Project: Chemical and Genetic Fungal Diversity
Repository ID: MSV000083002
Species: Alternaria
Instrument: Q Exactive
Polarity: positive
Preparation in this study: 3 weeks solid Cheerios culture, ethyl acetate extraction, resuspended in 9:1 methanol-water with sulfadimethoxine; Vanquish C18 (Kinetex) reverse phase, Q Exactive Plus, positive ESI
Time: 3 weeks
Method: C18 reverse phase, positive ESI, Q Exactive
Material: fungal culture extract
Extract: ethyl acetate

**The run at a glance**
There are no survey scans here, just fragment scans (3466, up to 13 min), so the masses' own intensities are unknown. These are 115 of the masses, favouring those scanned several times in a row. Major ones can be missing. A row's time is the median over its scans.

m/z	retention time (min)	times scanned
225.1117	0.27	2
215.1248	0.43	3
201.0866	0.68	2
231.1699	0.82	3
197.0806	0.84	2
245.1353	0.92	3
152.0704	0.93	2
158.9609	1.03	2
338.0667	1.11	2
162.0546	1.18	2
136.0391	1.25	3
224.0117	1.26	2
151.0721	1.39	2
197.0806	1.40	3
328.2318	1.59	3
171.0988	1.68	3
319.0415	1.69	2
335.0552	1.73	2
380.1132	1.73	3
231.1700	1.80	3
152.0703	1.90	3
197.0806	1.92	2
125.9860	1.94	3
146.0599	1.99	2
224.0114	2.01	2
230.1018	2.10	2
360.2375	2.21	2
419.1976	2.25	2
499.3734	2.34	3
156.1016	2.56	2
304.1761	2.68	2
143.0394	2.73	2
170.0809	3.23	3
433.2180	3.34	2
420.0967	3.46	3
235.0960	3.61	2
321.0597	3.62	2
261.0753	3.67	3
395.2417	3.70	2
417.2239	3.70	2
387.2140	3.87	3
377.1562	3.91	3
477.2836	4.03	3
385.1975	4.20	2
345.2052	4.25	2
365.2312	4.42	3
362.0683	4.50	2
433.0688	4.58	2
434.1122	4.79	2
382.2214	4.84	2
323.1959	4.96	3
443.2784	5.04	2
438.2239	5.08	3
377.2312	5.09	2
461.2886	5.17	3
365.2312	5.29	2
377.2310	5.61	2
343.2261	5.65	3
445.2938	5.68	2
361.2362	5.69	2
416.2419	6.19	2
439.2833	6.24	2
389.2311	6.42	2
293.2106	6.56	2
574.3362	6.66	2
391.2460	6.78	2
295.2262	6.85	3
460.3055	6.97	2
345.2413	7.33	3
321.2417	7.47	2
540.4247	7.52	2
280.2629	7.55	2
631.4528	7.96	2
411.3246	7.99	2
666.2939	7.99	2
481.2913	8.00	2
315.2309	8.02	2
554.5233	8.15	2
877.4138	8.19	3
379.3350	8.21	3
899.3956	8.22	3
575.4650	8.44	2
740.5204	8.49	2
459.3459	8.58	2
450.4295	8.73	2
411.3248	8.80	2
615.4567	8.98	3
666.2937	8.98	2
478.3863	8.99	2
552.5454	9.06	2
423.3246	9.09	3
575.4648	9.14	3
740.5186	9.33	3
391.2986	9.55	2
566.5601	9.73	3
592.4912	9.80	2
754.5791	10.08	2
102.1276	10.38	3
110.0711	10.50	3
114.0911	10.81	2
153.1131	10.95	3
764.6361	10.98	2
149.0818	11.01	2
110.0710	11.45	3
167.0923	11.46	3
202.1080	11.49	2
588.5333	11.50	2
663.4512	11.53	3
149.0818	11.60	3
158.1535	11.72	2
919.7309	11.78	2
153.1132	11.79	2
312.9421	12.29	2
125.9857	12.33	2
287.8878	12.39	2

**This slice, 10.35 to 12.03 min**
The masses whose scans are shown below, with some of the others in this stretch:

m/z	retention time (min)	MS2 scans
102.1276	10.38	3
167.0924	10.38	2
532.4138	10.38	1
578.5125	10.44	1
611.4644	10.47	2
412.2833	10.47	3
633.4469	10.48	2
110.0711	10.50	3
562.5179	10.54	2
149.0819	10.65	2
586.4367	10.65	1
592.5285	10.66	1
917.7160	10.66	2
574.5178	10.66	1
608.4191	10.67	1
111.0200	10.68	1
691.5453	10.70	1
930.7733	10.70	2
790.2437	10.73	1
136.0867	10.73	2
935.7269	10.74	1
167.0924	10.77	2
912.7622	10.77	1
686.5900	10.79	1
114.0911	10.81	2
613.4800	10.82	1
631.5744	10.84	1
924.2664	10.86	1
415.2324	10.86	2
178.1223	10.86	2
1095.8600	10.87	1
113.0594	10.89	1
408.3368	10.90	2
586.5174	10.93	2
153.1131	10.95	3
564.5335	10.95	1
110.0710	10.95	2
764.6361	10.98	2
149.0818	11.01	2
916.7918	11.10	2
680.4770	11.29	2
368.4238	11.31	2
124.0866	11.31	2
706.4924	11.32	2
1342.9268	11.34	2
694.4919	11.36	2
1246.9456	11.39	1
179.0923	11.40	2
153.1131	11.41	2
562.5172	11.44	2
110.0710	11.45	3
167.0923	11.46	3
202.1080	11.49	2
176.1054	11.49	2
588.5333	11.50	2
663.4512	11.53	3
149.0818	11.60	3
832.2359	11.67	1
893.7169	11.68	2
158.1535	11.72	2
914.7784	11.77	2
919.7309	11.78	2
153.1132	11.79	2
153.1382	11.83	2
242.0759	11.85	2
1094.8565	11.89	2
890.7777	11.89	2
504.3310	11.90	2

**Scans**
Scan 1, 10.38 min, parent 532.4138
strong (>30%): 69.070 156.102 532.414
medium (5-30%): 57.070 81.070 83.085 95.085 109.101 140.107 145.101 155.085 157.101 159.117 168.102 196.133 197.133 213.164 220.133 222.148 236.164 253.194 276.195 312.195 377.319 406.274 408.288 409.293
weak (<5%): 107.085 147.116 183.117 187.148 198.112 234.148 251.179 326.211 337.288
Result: Formula only (level 4): ion C36H54NO2+; adduct uncertain.
Annotated peaks: m/z 57.070 C4H9+ | m/z 69.070 C5H9+ | m/z 81.070 C6H9+ | m/z 83.085 C6H11+ | m/z 95.085 C7H11+ | m/z 107.085 C8H11+ | m/z 109.101 C8H13+ | m/z 140.107 C8H14NO+ | m/z 145.101 C11H13+ | m/z 147.116 C11H15+ | m/z 155.085 C12H11+ | m/z 156.102 C8H14NO2+ | m/z 157.101 C12H13+ | m/z 159.117 C12H15+ | m/z 168.102 C9H14NO2+ | m/z 183.117 C14H15+ | m/z 187.148 C14H19+ | m/z 196.133 C11H18NO2+ | m/z 197.133 C15H17+ | m/z 213.164 C16H21+ | m/z 220.133 C13H18NO2+ | m/z 222.148 C13H20NO2+ | m/z 234.148 C14H20NO2+ | m/z 236.164 C14H22NO2+ | m/z 251.179 C19H23+ | m/z 253.194 C19H25+ | m/z 276.195 C17H26NO2+ | m/z 312.195 C20H26NO2+ | m/z 326.211 C21H28NO2+ | m/z 337.288 C25H37+ | m/z 377.319 C28H41+ | m/z 406.274 C27H36NO2+ | m/z 408.288 C27H38NO2+ | m/z 532.414 precursor

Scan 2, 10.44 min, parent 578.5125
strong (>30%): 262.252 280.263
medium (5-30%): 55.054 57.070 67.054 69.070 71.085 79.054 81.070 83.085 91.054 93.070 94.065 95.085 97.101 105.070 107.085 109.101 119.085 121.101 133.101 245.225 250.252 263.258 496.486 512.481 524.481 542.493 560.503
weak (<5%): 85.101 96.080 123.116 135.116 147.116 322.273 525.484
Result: Composition C36H68NO4+; not identified further.
Annotated peaks: m/z 55.054 C4H7+ | m/z 57.070 C4H9+ | m/z 67.054 C5H7+ | m/z 69.070 C5H9+ | m/z 71.085 C5H11+ | m/z 79.054 C6H7+ | m/z 81.070 C6H9+ | m/z 83.085 C6H11+ | m/z 91.054 C7H7+ | m/z 93.070 C7H9+ | m/z 94.065 C6H8N+ | m/z 95.085 C7H11+ | m/z 97.101 C7H13+ | m/z 105.070 C8H9+ | m/z 107.085 C8H11+ | m/z 109.101 C8H13+ | m/z 119.085 C9H11+ | m/z 123.116 C9H15+ | m/z 133.101 C10H13+ | m/z 135.116 C10H15+ | m/z 245.225 C18H29+ | m/z 250.252 C17H32N+ | m/z 262.252 C18H32N+ | m/z 280.263 C18H34NO+ | m/z 322.273 C20H36NO2+ | m/z 496.486 C35H62N+ | m/z 512.481 C35H62NO+ | m/z 524.481 C36H62NO+ loss of 3 H2O | m/z 542.493 C36H64NO2+ loss of 2 H2O | m/z 560.503 C36H66NO3+ loss of H2O

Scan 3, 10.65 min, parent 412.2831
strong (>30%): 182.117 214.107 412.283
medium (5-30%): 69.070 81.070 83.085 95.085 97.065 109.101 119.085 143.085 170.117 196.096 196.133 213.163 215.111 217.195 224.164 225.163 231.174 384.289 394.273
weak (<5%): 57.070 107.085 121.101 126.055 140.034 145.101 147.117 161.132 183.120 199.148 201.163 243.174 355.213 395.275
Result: Composition C26H38NO3+; not identified further.
Annotated peaks: m/z 69.070 C5H9+ | m/z 81.070 C6H9+ | m/z 83.085 C6H11+ | m/z 95.085 C7H11+ | m/z 97.065 C6H9O+ | m/z 109.101 C8H13+ | m/z 119.085 C9H11+ | m/z 143.085 C11H11+ | m/z 170.117 C9H16NO2+ | m/z 182.117 C10H16NO2+ | m/z 196.096 C10H14NO3+ | m/z 196.133 C11H18NO2+ | m/z 201.163 C15H21+ | m/z 213.163 C16H21+ | m/z 217.195 C16H25+ | m/z 224.164 C13H22NO2+ | m/z 225.163 C17H21+ | m/z 231.174 C16H23O+ | m/z 384.289 C25H38NO2+ loss of CO | m/z 394.273 C26H36NO2+ loss of H2O | m/z 412.283 precursor

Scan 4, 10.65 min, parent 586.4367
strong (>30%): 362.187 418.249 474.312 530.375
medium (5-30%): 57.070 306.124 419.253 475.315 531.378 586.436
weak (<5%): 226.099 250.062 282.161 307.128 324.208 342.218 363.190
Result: Likely formula C36H60NO3P ([M+H]+, ion C36H61NO3P+).
Candidates for C36H60NO3P [M+H]+, with the chance of each: 0.11 CCCCN(CCCC)P(=O)(Oc1ccc(C(C)(C)C)cc1C(C)(C)C)Oc1ccc(C(C)(C)C)cc1C(C)(C)C (in silico) | 0.03 CC(C)(C)c1cc(C(C)(C)C)c(OP(N)(=O)Oc2c(C(C)(C)C)cc(C(C)(C)C)cc2C(C)(C)C)c(C(C)(C)C)c1 (in silico) | 0.86 not listed
Annotated peaks: m/z 57.070 C4H9+ | m/z 306.124 C16H21NO3P+ | m/z 362.187 C20H29NO3P+ | m/z 418.249 C24H37NO3P+ | m/z 474.312 C28H45NO3P+ | m/z 530.375 C32H53NO3P+ loss of C4H8 | m/z 586.436 precursor

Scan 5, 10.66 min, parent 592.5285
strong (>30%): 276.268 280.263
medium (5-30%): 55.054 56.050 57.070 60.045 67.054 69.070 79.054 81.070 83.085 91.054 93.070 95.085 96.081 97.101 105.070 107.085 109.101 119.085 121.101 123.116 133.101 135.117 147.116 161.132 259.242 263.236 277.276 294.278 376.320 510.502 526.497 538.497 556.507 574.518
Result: Best ion formula, uncertain: C37H70NO4+.
Annotated peaks: m/z 55.054 C4H7+ | m/z 56.050 C3H6N+ | m/z 57.070 C4H9+ | m/z 60.045 C2H6NO+ | m/z 67.054 C5H7+ | m/z 69.070 C5H9+ | m/z 79.054 C6H7+ | m/z 81.070 C6H9+ | m/z 83.085 C6H11+ | m/z 91.054 C7H7+ | m/z 93.070 C7H9+ | m/z 95.085 C7H11+ | m/z 96.081 C6H10N+ | m/z 97.101 C7H13+ | m/z 105.070 C8H9+ | m/z 107.085 C8H11+ | m/z 109.101 C8H13+ | m/z 119.085 C9H11+ | m/z 123.116 C9H15+ | m/z 133.101 C10H13+ | m/z 135.117 C10H15+ | m/z 147.116 C11H15+ | m/z 161.132 C12H17+ | m/z 259.242 C19H31+ | m/z 263.236 C18H31O+ | m/z 276.268 C19H34N+ | m/z 280.263 C18H34NO+ | m/z 294.278 C19H36NO+ | m/z 376.320 C24H42NO2+ | m/z 510.502 C36H64N+ | m/z 526.497 C36H64NO+ | m/z 538.497 C37H64NO+ loss of 3 H2O | m/z 556.507 C37H66NO2+ loss of 2 H2O | m/z 574.518 C37H68NO3+ loss of H2O

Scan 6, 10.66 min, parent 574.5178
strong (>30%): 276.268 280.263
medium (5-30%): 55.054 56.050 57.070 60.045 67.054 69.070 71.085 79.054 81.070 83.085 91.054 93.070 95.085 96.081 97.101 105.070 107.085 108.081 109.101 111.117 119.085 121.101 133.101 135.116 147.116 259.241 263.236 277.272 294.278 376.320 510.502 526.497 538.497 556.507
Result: Likely the lipid Cer 37:4;O2 (C37H67NO3, [M+H]+).
Annotated peaks: m/z 55.054 C4H7+ | m/z 56.050 C3H6N+ | m/z 57.070 C4H9+ | m/z 60.045 C2H6NO+ | m/z 67.054 C5H7+ | m/z 69.070 C5H9+ | m/z 71.085 C5H11+ | m/z 79.054 C6H7+ | m/z 81.070 C6H9+ | m/z 83.085 C6H11+ | m/z 91.054 C7H7+ | m/z 93.070 C7H9+ | m/z 95.085 C7H11+ | m/z 96.081 C6H10N+ | m/z 97.101 C7H13+ | m/z 105.070 C8H9+ | m/z 107.085 C8H11+ | m/z 108.081 C7H10N+ | m/z 109.101 C8H13+ | m/z 111.117 C8H15+ | m/z 119.085 C9H11+ | m/z 133.101 C10H13+ | m/z 135.116 C10H15+ | m/z 147.116 C11H15+ | m/z 259.241 C19H31+ | m/z 263.236 C18H31O+ | m/z 276.268 C19H34N+ | m/z 280.263 C18H34NO+ | m/z 294.278 C19H36NO+ | m/z 376.320 C24H42NO2+ | m/z 510.502 C36H64N+ loss of CH2O2 + H2O | m/z 526.497 C36H64NO+ loss of CH4O2 | m/z 538.497 C37H64NO+ loss of 2 H2O | m/z 556.507 C37H66NO2+ loss of H2O

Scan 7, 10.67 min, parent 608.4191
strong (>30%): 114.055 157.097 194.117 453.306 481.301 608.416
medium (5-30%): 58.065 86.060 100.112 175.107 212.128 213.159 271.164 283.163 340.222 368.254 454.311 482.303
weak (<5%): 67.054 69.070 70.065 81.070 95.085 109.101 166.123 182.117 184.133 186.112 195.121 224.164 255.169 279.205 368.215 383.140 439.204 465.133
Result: Comes out with scan 4, and the two masses fit one molecule, C36H60NO3P, as [M+H]+ there and [M+Na]+ here. The ion is then C36H60NNaO3P+.

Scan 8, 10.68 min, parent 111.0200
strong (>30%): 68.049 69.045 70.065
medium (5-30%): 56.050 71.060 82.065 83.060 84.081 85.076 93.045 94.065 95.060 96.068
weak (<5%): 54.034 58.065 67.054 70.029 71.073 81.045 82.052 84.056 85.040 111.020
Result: Unknown.

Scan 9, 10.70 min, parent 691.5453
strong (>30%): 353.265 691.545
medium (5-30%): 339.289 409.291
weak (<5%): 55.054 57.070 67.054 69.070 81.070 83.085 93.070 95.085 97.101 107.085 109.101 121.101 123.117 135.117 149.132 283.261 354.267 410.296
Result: Best ion formula, uncertain: C40H76NaO7+. Another ion of the same compound would help confirm this.
Annotated peaks: m/z 67.054 C5H7+ | m/z 69.070 C5H9+ | m/z 81.070 C6H9+ | m/z 83.085 C6H11+ | m/z 95.085 C7H11+ | m/z 109.101 C8H13+ | m/z 339.289 C21H39O3+ | m/z 353.265 C19H38NaO4+ | m/z 409.291 C22H42NaO5+ | m/z 691.545 precursor

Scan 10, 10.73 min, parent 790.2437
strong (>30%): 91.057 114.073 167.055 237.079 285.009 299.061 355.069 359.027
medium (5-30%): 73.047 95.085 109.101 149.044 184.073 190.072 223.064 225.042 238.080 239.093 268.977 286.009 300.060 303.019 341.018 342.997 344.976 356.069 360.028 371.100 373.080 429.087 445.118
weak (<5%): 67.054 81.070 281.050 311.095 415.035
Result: Likely siloxane background ion.

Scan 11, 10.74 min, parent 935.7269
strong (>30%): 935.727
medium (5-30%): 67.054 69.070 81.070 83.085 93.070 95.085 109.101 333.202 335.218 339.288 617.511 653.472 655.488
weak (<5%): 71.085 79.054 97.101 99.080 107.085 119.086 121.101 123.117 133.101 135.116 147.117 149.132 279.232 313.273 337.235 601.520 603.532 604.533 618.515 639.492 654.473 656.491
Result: Best ion formula, uncertain: C57H100NaO8+.
Annotated peaks: m/z 67.054 C5H7+ | m/z 69.070 C5H9+ | m/z 71.085 C5H11+ | m/z 79.054 C6H7+ | m/z 81.070 C6H9+ | m/z 83.085 C6H11+ | m/z 93.070 C7H9+ | m/z 95.085 C7H11+ | m/z 97.101 C7H13+ | m/z 99.080 C6H11O+ | m/z 107.085 C8H11+ | m/z 109.101 C8H13+ | m/z 119.086 C9H11+ | m/z 123.117 C9H15+ | m/z 133.101 C10H13+ | m/z 135.116 C10H15+ | m/z 147.117 C11H15+ | m/z 149.132 C11H17+ | m/z 279.232 C18H31O2+ | m/z 313.273 C19H37O3+ | m/z 333.202 C18H30NaO4+ | m/z 335.218 C18H32NaO4+ | m/z 337.235 C18H34NaO4+ | m/z 339.288 C21H39O3+ | m/z 653.472 C39H66NaO6+ | m/z 655.488 C39H68NaO6+ | m/z 935.727 precursor

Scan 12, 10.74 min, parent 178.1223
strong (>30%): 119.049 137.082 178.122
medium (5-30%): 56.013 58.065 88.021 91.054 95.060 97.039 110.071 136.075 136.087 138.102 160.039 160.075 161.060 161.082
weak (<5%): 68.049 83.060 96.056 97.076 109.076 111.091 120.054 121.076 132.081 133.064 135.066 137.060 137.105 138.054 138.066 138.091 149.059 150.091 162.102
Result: Composition C11H16NO+; not identified further.

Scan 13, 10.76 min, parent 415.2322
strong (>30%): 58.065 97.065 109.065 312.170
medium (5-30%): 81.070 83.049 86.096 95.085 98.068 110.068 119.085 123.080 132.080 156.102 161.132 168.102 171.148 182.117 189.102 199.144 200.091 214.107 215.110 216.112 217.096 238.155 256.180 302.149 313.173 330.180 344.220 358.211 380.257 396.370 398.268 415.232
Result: [M+H]+ of C22H30N4O4; a weak lead is Tentoxin, CC(C)CC1NC(=O)C(C)N(C)C(=O)CNC(=O)C(=Cc2ccccc2)N(C)C1=O or something close to it. Likely class: Carboxylic acids and derivatives.
Annotated peaks: m/z 58.065 C3H8N+ | m/z 81.070 C6H9+ | m/z 83.049 C5H7O+ | m/z 86.096 C5H12N+ | m/z 95.085 C7H11+ | m/z 97.065 C6H9O+ | m/z 109.065 C7H9O+ | m/z 119.085 C9H11+ | m/z 123.080 C8H11O+ | m/z 132.080 C9H10N+ | m/z 156.102 C8H14NO2+ | m/z 161.132 C12H17+ | m/z 168.102 C9H14NO2+ | m/z 171.148 C9H19N2O+ | m/z 182.117 C10H16NO2+ | m/z 189.102 C11H13N2O+ | m/z 199.144 C10H19N2O2+ | m/z 200.091 C9H14NO4+ | m/z 214.107 C10H16NO4+ | m/z 216.112 C12H14N3O+ | m/z 217.096 C12H13N2O2+ | m/z 238.155 C12H20N3O2+ | m/z 256.180 C16H22N3+ | m/z 302.149 C16H20N3O3+ | m/z 312.170 C18H22N3O2+ | m/z 330.180 C18H24N3O3+ loss of C4H7NO | m/z 358.211 C20H28N3O3+ loss of C2H3NO | m/z 415.232 precursor

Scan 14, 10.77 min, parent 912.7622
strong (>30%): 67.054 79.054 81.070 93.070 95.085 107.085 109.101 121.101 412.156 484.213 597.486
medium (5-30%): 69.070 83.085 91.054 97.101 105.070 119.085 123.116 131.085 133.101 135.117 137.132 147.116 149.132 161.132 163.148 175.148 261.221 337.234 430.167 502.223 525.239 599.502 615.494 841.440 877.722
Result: Best ion formula, uncertain: C57H102NO7+.
Annotated peaks: m/z 67.054 C5H7+ | m/z 69.070 C5H9+ | m/z 79.054 C6H7+ | m/z 81.070 C6H9+ | m/z 83.085 C6H11+ | m/z 91.054 C7H7+ | m/z 93.070 C7H9+ | m/z 95.085 C7H11+ | m/z 97.101 C7H13+ | m/z 105.070 C8H9+ | m/z 107.085 C8H11+ | m/z 109.101 C8H13+ | m/z 119.085 C9H11+ | m/z 123.116 C9H15+ | m/z 131.085 C10H11+ | m/z 133.101 C10H13+ | m/z 135.117 C10H15+ | m/z 137.132 C10H17+ | m/z 147.116 C11H15+ | m/z 149.132 C11H17+ | m/z 161.132 C12H17+ | m/z 163.148 C12H19+ | m/z 175.148 C13H19+ | m/z 261.221 C18H29O+ | m/z 597.486 C39H65O4+ | m/z 599.502 C39H67O4+

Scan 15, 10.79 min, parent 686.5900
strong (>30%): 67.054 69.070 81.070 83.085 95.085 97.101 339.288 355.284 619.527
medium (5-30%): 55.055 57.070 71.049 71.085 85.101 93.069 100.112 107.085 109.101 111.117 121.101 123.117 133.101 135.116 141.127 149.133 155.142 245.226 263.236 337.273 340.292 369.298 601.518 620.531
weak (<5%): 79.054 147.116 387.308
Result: [M+NH4]+ of C40H76O7; a weak lead is CCCCCCCCC=CCCCCCCCC(=O)OC(COCC(O)CO)COC(=O)CCCCCCCCCCCCCCC or something close to it.
Annotated peaks: m/z 55.055 C4H7+ | m/z 57.070 C4H9+ | m/z 67.054 C5H7+ | m/z 69.070 C5H9+ | m/z 71.049 C4H7O+ | m/z 71.085 C5H11+ | m/z 79.054 C6H7+ | m/z 81.070 C6H9+ | m/z 83.085 C6H11+ | m/z 85.101 C6H13+ | m/z 93.069 C7H9+ | m/z 95.085 C7H11+ | m/z 97.101 C7H13+ | m/z 107.085 C8H11+ | m/z 109.101 C8H13+ | m/z 111.117 C8H15+ | m/z 123.117 C9H15+ | m/z 133.101 C10H13+ | m/z 135.116 C10H15+ | m/z 141.127 C9H17O+ | m/z 147.116 C11H15+ | m/z 149.133 C11H17+ | m/z 155.142 C10H19O+ | m/z 245.226 C18H29+ | m/z 263.236 C18H31O+ | m/z 337.273 C21H37O3+ | m/z 339.288 C21H39O3+ | m/z 355.284 C21H39O4+ | m/z 369.298 C22H41O4+ | m/z 601.518 C39H69O4+ | m/z 619.527 C39H71O5+

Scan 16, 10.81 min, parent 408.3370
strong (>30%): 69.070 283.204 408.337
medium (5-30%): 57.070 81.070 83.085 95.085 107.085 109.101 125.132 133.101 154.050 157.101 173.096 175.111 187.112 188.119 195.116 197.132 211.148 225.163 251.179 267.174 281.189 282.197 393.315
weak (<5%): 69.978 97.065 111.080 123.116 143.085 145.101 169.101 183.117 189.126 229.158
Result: Small ions: 169.101 C13H13+, 157.101 C12H13+, 154.050 C7H8NO3+, 145.101 C11H13+, 143.085 C11H11+, 133.101 C10H13+, 125.132 C9H17+, 123.116 C9H15+, 111.080 C7H11O+, 109.101 C8H13+, 107.085 C8H11+, 97.065 C6H9O+, 95.085 C7H11+, 83.085 C6H11+, 81.070 C6H9+, 69.070 C5H9+, 57.070 C4H9+.

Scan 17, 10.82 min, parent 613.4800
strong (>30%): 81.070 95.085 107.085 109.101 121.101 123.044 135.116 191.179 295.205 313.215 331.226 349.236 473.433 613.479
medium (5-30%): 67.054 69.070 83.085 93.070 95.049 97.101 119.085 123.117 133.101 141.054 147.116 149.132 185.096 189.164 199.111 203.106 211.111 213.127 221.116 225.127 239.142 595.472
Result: Best ion formula, uncertain: C37H66NaO5+. Another ion of the same compound would help confirm this.
Annotated peaks: m/z 67.054 C5H7+ | m/z 69.070 C5H9+ | m/z 81.070 C6H9+ | m/z 83.085 C6H11+ | m/z 93.070 C7H9+ | m/z 95.049 C6H7O+ | m/z 95.085 C7H11+ | m/z 97.101 C7H13+ | m/z 107.085 C8H11+ | m/z 109.101 C8H13+ | m/z 119.085 C9H11+ | m/z 123.044 C7H7O2+ | m/z 123.117 C9H15+ | m/z 133.101 C10H13+ | m/z 135.116 C10H15+ | m/z 141.054 C7H9O3+ | m/z 147.116 C11H15+ | m/z 149.132 C11H17+ | m/z 185.096 C13H13O+ | m/z 189.164 C14H21+ | m/z 191.179 C14H23+ | m/z 199.111 C14H15O+ | m/z 203.106 C13H15O2+ | m/z 211.111 C15H15O+ | m/z 213.127 C15H17O+ | m/z 221.116 C13H17O3+ | m/z 225.127 C16H17O+ | m/z 239.142 C17H19O+ | m/z 295.205 C21H27O+ | m/z 313.215 C21H29O2+ | m/z 331.226 C21H31O3+ | m/z 349.236 C21H33O4+ | m/z 613.479 precursor

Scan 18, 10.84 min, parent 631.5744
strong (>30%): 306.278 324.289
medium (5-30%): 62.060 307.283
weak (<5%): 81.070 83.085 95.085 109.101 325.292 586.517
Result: Formula candidates: C40H75N2O3+, score 0.32. Small ions: 62.060 C2H8NO+.

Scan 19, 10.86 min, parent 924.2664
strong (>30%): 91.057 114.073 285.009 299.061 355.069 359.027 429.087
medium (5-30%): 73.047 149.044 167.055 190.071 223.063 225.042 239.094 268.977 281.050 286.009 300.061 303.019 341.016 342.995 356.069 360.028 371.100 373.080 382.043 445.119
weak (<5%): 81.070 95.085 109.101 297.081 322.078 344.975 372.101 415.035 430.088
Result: Likely siloxane background ion.

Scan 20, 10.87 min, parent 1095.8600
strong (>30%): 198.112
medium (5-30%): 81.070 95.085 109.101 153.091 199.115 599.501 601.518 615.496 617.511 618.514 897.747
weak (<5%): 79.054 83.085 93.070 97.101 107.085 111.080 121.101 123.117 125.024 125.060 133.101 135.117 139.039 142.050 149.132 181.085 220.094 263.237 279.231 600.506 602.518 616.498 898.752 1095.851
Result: Small ions: 153.091 C9H13O2+, 109.101 C8H13+, 95.085 C7H11+, 81.070 C6H9+.

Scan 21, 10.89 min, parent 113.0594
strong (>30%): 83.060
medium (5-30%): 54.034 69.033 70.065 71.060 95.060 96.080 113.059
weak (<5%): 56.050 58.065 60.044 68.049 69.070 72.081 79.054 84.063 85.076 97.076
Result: Small ions: 83.060 C4H7N2+, 71.060 C3H7N2+, 69.033 C4H5O+, 54.034 C3H4N+.

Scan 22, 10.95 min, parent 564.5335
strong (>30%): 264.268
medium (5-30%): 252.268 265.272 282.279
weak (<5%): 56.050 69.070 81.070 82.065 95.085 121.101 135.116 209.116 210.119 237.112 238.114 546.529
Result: Lipid: Cer 18:1;O2/18:1 (C36H69NO3, [M+H]+).
Annotated peaks: m/z 209.116 C12H17O3+ | m/z 252.268 C17H34N+ | m/z 264.268 C18H34N+ | m/z 282.279 C18H36NO+

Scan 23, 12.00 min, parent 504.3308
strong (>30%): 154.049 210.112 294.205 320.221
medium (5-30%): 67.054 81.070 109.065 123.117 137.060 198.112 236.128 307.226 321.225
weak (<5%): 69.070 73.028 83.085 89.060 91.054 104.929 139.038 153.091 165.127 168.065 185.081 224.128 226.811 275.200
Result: Best ion formula, uncertain: C29H46NO6+.
Annotated peaks: m/z 67.054 C5H7+ | m/z 81.070 C6H9+ | m/z 109.065 C7H9O+ | m/z 123.117 C9H15+ | m/z 137.060 C8H9O2+ | m/z 154.049 C7H8NO3+ | m/z 165.127 C11H17O+ | m/z 198.112 C10H16NO3+ | m/z 210.112 C11H16NO3+ | m/z 236.128 C13H18NO3+ | m/z 294.205 C17H28NO3+ | m/z 307.226 C19H31O3+ | m/z 320.221 C19H30NO3+

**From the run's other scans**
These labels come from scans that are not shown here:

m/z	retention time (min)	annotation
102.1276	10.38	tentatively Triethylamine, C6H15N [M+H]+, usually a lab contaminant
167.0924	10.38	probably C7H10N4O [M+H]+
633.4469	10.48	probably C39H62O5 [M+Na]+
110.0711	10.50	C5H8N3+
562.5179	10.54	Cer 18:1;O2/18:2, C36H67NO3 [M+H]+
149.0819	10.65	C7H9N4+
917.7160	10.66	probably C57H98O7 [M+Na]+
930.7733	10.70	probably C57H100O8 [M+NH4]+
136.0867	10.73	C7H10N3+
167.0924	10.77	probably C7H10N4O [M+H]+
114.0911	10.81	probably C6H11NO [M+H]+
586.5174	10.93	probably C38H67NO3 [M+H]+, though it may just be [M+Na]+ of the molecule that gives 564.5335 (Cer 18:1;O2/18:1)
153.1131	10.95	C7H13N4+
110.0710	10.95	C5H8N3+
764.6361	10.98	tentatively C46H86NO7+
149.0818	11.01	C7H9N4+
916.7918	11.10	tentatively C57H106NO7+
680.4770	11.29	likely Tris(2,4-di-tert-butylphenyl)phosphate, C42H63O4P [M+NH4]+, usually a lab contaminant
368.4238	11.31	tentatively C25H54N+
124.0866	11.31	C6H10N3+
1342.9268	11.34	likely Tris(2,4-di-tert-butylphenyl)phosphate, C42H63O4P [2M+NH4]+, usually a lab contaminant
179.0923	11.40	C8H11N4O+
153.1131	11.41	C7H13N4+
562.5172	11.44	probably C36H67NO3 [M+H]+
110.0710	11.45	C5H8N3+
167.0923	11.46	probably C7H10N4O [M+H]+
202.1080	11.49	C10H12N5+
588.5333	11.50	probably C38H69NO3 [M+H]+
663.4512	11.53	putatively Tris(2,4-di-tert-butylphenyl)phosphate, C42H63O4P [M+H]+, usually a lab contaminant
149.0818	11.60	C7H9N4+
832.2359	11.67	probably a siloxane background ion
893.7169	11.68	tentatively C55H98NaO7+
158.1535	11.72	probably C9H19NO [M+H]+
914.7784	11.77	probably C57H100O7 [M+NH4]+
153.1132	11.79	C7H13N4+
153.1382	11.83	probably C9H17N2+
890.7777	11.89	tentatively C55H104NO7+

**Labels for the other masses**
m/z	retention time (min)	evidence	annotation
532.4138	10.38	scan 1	C36H54NO2+
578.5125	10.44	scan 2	C36H68NO4+
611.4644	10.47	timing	probably [M+H]+ of the molecule that gives 633.4469 (C39H62O5)
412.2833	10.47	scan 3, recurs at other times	C26H38NO3+ (perhaps background, or a peak's tail)
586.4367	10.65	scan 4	probably C36H60NO3P [M+H]+
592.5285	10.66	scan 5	tentatively C37H70NO4+
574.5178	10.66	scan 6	likely Cer 37:4;O2, C37H67NO3 [M+H]+
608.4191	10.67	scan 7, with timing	probably [M+Na]+ of the molecule that gives 586.4367 (C36H60NO3P)
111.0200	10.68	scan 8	unknown
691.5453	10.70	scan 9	tentatively C40H76NaO7+
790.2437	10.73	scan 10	probably a siloxane background ion
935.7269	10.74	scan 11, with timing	probably [M+Na]+ of the molecule that gives 930.7733 (C57H100O8)
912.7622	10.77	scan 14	tentatively C57H102NO7+
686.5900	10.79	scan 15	tentatively CCCCCCCCC=CCCCCCCCC(=O)OC(COCC(O)CO)COC(=O)CCCCCCCCCCCCCCC or an isomer, C40H76O7 [M+NH4]+
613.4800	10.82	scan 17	tentatively C37H66NaO5+
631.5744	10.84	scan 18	unknown
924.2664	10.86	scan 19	probably a siloxane background ion
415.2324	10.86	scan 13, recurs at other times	tentatively Tentoxin or an isomer, C22H30N4O4 [M+H]+ (perhaps background, or a peak's tail)
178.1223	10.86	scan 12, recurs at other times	probably C11H16NO+ (perhaps background, or a peak's tail)
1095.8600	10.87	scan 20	unknown
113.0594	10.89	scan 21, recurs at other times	unknown (perhaps background, or a peak's tail)
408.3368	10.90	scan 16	unknown
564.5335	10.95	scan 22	Cer 18:1;O2/18:1, C36H69NO3 [M+H]+
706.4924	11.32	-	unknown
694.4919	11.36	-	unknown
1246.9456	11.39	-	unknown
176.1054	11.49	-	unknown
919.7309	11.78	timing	probably [M+Na]+ of the molecule that gives 914.7784 (C57H100O7)
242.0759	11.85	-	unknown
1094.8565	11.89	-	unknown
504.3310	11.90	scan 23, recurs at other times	tentatively C29H46NO6+ (perhaps background, or a peak's tail)

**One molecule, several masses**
- At 10.48 min, 2 masses probably come from one molecule, C39H62O5: 633.4469 [M+Na]+ and 611.4644 [M+H]+.
- At 10.65 min, 2 masses probably come from one molecule, C36H60NO3P: 586.4367 [M+H]+ and 608.4191 [M+Na]+.
- At 10.70 min, 2 masses probably come from one molecule, C57H100O8: 930.7733 [M+NH4]+ and 935.7269 [M+Na]+.
- At 11.77 min, 2 masses probably come from one molecule, C57H100O7: 914.7784 [M+NH4]+ and 919.7309 [M+Na]+.